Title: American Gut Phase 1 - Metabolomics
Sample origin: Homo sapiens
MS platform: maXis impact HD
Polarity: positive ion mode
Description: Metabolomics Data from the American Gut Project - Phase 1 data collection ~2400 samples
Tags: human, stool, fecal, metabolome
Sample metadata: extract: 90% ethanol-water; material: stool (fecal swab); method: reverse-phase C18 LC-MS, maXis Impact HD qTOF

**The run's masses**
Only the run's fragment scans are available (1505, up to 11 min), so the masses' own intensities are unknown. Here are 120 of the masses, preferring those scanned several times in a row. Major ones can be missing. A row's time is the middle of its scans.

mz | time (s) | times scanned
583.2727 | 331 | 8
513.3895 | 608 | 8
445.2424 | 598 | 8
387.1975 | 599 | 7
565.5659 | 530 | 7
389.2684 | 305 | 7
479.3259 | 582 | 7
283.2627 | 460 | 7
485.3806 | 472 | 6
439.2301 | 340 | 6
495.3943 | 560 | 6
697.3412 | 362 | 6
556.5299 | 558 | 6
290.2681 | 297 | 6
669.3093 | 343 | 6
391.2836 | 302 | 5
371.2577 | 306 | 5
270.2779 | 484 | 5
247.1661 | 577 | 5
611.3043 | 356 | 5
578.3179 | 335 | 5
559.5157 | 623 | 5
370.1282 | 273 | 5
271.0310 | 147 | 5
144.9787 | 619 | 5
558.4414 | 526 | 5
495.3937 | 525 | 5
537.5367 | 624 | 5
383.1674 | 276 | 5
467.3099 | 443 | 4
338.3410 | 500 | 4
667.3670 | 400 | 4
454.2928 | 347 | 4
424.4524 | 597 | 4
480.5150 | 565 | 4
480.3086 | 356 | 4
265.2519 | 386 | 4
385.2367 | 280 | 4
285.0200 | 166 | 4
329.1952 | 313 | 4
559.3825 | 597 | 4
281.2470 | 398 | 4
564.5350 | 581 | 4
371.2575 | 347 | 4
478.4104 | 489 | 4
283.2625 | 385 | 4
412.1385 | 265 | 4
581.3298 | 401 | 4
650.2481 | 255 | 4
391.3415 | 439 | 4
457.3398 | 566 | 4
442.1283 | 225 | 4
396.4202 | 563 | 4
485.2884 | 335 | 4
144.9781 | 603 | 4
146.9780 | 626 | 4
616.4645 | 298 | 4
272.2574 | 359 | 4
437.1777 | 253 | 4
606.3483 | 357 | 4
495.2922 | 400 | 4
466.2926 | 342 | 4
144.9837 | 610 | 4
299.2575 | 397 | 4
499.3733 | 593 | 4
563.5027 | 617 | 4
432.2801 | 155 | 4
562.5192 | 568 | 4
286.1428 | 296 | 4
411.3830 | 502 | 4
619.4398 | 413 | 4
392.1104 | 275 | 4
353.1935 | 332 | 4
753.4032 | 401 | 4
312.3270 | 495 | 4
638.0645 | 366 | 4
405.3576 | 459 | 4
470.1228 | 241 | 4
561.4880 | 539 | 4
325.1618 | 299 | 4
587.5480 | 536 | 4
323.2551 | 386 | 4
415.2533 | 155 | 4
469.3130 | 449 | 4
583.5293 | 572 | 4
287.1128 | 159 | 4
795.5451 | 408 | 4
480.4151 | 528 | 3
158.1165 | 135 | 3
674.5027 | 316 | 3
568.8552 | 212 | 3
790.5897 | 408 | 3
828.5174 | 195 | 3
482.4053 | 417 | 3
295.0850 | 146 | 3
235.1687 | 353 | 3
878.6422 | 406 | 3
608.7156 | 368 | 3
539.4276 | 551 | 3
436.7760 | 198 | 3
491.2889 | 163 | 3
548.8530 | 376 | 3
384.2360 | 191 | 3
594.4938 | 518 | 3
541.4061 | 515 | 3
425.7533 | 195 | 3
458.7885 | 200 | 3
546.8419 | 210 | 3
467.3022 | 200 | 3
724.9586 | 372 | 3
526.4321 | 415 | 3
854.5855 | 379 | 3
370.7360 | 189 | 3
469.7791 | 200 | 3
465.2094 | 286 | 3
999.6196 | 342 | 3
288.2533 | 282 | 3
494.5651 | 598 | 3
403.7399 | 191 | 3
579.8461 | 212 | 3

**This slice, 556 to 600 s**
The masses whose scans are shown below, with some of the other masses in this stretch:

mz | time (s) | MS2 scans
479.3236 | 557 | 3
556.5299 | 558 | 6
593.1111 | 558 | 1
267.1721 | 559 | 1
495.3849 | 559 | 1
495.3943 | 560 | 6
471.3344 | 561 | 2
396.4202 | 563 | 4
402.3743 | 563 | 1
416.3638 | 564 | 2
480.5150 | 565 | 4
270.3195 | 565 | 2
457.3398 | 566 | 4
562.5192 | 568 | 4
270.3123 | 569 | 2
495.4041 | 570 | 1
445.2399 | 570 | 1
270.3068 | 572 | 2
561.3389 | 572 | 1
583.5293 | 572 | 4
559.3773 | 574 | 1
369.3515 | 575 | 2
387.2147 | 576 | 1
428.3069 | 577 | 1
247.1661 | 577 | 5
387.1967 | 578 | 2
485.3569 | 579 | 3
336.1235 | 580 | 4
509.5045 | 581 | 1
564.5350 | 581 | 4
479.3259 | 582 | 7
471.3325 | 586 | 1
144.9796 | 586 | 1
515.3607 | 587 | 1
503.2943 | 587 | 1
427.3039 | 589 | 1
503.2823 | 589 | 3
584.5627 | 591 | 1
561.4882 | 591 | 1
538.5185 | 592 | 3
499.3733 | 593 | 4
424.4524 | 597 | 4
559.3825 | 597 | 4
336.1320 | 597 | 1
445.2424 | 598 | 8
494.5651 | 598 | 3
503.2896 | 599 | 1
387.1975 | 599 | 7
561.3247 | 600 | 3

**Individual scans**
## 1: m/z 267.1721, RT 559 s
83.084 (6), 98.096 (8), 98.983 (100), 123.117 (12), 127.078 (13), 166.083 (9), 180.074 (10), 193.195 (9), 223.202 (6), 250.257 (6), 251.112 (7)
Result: C12H28O4P+; most likely C12H27O4P as [M+H]+. No structure assigned.

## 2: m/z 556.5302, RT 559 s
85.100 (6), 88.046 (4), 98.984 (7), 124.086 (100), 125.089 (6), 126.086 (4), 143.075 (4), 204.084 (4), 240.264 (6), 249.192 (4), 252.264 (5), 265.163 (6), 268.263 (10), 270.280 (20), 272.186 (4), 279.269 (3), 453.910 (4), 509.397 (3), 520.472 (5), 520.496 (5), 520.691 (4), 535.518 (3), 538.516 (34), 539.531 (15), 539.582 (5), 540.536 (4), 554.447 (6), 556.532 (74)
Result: Fragment formulas: 538.516 C34H68NO3+, 270.280 C17H36NO+, 268.263 C17H34NO+. Tentative composition C34H70NO4+.

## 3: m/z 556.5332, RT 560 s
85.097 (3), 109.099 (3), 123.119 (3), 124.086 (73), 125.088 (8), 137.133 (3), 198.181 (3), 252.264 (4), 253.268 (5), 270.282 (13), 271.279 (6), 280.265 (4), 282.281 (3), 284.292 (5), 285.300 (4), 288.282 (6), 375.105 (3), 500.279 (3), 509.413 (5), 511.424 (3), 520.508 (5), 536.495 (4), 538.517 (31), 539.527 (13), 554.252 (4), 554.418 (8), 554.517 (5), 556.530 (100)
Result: Composition C34H70NO4+; not identified further. A better scan would help confirm this.

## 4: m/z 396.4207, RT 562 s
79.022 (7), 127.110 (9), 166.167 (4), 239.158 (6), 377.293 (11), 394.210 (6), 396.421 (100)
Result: Tentative composition C26H54NO+. A better scan would help confirm this.

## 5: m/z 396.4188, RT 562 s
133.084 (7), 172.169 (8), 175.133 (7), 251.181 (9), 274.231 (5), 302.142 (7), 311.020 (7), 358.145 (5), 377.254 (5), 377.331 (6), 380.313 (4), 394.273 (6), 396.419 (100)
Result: Tentative composition C26H54NO+. A better scan would help confirm this.

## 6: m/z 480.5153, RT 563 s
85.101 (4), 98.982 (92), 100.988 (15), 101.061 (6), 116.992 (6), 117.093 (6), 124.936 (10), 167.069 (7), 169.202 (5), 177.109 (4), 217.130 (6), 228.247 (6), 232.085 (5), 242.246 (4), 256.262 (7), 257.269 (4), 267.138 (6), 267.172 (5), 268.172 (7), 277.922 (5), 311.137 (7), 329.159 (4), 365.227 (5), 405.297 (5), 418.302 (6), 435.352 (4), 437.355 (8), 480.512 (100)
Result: Tentative composition C32H66NO+. A better scan would help confirm this.

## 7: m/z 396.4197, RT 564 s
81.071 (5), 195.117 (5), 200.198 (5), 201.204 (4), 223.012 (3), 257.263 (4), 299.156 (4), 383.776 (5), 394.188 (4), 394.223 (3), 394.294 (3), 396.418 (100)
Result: Tentative composition C26H54NO+. A better scan would help confirm this.

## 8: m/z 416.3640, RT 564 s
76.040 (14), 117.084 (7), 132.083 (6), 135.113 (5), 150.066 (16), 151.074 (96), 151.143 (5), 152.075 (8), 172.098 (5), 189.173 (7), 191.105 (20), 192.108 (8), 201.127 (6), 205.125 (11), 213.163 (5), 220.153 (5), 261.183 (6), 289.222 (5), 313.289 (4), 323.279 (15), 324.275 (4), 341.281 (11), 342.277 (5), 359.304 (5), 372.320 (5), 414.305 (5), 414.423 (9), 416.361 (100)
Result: Low-mass fragments fit 76.040 C2H6NO2+. Formula candidates: C26H46N3O+ 0.08.

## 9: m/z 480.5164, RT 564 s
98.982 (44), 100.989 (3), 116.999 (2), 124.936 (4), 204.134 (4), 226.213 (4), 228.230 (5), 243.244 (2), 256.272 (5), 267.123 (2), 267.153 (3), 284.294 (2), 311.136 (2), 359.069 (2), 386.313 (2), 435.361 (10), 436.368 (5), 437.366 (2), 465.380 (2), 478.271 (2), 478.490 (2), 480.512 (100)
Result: Tentative composition C32H66NO+. A better scan would help confirm this.

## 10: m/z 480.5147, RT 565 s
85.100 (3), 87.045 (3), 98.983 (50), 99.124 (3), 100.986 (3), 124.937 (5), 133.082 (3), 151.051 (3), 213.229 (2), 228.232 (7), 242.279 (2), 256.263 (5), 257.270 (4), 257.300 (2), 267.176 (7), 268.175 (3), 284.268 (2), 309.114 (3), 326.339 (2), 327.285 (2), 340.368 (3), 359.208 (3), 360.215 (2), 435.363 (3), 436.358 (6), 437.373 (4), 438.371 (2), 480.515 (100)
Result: Tentative composition C32H66NO+. A better scan would help confirm this.

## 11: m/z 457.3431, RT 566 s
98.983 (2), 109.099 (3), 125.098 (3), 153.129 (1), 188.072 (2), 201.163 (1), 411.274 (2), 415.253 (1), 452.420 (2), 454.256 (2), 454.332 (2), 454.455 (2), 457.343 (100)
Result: Tentative composition C28H45N2O3+. A better scan would help confirm this.

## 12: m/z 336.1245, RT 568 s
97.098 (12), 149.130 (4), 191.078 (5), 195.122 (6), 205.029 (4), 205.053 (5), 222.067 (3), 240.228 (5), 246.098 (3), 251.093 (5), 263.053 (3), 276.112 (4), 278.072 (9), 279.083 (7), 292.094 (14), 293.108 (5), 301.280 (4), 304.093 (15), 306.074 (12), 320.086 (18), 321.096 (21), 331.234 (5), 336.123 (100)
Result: Tentative composition C20H18NO4+.

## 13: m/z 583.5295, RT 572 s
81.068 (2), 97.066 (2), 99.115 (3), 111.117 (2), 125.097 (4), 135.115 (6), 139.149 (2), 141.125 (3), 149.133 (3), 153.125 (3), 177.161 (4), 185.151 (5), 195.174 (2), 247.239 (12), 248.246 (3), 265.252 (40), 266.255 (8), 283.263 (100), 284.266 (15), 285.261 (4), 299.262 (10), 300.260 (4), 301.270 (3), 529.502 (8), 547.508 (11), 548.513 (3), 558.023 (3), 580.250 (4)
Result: Losses from the precursor: 2 H2O to 547.508. C36H71O5+; most likely C36H70O5 as [M+H]+. No structure assigned. A better scan would help confirm this.
Candidates for C36H70O5 [M+H]+, with the chance of each: 12-(12-hydroxyoctadecanoyloxy)octadecanoic acid, CCCCCCC(O)CCCCCCCCCCC(=O)OC(CCCCCC)CCCCCCCCCCC(=O)O, p=13%; 12-(7-hydroxyoctadecanoyloxy)octadecanoic acid, CCCCCCCCCCCC(O)CCCCCC(=O)OC(CCCCCC)CCCCCCCCCCC(=O)O, p=5%; 2-(2-hexadecanoyloxyethoxy)ethyl hexadecanoate, CCCCCCCCCCCCCCCC(=O)OCCOCCOC(=O)CCCCCCCCCCCCCCC, p=5%; other, p=77%

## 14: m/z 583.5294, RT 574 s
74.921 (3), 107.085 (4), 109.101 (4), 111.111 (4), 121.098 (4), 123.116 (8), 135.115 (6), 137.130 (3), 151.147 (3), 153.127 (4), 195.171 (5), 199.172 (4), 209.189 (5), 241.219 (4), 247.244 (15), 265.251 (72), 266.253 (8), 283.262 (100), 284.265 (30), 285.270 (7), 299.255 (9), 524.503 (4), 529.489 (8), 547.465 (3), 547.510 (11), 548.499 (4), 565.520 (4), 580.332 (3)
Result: Losses from the precursor: 2 H2O to 547.510. C36H71O5+; most likely C36H70O5 as [M+H]+. No structure assigned. A better scan would help confirm this.
Candidates for C36H70O5 [M+H]+, with the chance of each: 12-(7-hydroxyoctadecanoyloxy)octadecanoic acid, CCCCCCCCCCCC(O)CCCCCC(=O)OC(CCCCCC)CCCCCCCCCCC(=O)O, p=34%; 12-(12-hydroxyoctadecanoyloxy)octadecanoic acid, CCCCCCC(O)CCCCCCCCCCC(=O)OC(CCCCCC)CCCCCCCCCCC(=O)O, p=22%; 4-(12-hydroxyoctadecanoyloxy)octadecanoic acid, CCCCCCCCCCCCCCC(CCC(=O)O)OC(=O)CCCCCCCCCCC(O)CCCCCC, p=3%; other, p=41%

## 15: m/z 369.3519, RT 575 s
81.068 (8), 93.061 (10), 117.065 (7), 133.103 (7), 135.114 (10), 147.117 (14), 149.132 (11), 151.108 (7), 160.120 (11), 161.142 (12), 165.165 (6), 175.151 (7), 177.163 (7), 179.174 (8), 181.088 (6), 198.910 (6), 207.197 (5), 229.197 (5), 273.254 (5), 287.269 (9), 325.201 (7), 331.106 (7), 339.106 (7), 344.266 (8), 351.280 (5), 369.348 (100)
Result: Composition C27H45+; not identified further. A better scan would help confirm this.

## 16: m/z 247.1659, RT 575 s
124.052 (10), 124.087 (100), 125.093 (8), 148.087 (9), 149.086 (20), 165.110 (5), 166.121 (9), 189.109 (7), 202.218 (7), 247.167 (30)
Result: Composition C12H19N6+; not identified further. A better scan would help confirm this.

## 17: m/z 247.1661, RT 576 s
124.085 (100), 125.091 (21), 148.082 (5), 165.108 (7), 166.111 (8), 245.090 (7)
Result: Composition C12H19N6+; not identified further. A better scan would help confirm this. Some main peaks are unassigned, so the spectrum may be mixed.

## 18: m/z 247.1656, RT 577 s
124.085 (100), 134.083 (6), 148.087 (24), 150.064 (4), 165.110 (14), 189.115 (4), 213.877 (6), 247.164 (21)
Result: Tentative composition C12H19N6+. A better scan would help confirm this. Some main peaks are unassigned, so the spectrum may be mixed.

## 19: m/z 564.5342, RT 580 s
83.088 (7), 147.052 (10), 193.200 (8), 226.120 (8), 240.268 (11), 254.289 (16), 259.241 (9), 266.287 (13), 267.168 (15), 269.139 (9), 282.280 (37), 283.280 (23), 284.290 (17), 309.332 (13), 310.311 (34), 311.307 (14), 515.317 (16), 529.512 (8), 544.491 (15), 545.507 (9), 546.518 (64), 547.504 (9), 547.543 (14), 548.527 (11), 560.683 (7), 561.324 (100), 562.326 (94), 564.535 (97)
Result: Tentative composition C36H70NO3+. Some main peaks are unassigned, so the spectrum may be mixed.

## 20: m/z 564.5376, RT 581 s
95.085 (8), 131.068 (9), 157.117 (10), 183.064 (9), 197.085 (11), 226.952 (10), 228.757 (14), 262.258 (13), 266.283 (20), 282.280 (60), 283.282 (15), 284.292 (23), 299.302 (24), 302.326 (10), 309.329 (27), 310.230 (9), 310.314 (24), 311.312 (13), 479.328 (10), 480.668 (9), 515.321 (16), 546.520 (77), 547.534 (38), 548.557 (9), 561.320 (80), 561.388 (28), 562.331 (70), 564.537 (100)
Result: Composition C36H70NO3+; not identified further. A better scan would help confirm this. Some main peaks are unassigned, so the spectrum may be mixed.

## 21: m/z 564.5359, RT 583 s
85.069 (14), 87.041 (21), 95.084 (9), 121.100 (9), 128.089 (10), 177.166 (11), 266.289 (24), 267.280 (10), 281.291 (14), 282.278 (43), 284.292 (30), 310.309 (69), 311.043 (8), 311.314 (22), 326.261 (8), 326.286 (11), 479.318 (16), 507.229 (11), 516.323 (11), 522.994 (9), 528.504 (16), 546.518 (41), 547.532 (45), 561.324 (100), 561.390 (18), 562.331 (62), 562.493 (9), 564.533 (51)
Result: Tentative composition C36H70NO3+. Some main peaks are unassigned, so the spectrum may be mixed.

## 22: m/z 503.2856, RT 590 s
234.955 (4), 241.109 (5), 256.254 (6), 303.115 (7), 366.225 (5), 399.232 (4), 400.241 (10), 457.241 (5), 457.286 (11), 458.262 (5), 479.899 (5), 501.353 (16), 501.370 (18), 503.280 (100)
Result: Losses from the precursor: CH3NO to 458.262, C2H6O to 457.241.

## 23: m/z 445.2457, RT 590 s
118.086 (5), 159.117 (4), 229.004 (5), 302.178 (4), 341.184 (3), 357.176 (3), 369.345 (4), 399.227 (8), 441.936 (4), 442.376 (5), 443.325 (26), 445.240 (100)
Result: Low-mass fragments fit 159.117 C12H15+, 118.086 C5H12NO2+.

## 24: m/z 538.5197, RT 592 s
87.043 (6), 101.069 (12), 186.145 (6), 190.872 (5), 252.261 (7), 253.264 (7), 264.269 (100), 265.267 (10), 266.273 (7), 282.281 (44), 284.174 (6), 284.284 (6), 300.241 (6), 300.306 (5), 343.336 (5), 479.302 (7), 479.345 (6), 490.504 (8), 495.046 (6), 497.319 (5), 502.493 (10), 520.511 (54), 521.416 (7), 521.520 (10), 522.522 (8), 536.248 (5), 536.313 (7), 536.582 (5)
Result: Composition C34H68NO3+; not identified further. A better scan would help confirm this.

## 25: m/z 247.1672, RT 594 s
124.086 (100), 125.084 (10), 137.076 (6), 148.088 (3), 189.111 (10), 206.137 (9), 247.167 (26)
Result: Tentative composition C12H19N6+.

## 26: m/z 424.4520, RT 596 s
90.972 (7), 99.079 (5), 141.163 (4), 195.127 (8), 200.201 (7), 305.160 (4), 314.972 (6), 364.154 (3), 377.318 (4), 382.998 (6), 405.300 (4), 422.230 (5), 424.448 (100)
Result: Tentative composition C28H58NO+. A better scan would help confirm this.

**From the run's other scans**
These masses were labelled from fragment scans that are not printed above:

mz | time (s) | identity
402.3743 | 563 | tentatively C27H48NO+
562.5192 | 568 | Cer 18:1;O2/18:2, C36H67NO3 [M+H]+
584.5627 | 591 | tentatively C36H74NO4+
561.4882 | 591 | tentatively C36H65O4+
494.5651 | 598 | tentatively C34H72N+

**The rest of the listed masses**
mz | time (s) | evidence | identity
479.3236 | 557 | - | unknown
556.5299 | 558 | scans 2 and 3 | tentatively C34H70NO4+
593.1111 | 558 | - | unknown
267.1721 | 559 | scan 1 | probably C12H27O4P [M+H]+
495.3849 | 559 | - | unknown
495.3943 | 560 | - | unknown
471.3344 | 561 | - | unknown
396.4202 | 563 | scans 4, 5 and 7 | tentatively C26H54NO+
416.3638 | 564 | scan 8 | unknown
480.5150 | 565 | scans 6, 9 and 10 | tentatively C32H66NO+
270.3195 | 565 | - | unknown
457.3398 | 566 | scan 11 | tentatively C28H45N2O3+
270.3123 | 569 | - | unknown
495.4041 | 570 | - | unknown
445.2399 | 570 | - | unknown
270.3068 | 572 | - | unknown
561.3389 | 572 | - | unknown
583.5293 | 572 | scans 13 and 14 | probably C36H70O5 [M+H]+
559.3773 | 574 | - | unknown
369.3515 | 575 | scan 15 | probably C27H45+
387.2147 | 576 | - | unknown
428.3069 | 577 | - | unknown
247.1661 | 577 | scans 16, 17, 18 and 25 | probably C12H19N6+
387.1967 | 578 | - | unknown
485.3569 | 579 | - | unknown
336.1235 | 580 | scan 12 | tentatively C20H18NO4+
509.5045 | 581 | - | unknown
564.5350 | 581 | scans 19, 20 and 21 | tentatively C36H70NO3+ (the spectrum may be mixed)
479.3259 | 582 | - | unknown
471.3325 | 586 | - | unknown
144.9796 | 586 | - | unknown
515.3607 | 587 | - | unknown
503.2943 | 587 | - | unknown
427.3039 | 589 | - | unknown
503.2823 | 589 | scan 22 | unknown
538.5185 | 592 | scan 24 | probably C34H68NO3+
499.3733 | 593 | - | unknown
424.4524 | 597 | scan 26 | tentatively C28H58NO+
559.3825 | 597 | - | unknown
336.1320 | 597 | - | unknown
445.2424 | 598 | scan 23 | unknown
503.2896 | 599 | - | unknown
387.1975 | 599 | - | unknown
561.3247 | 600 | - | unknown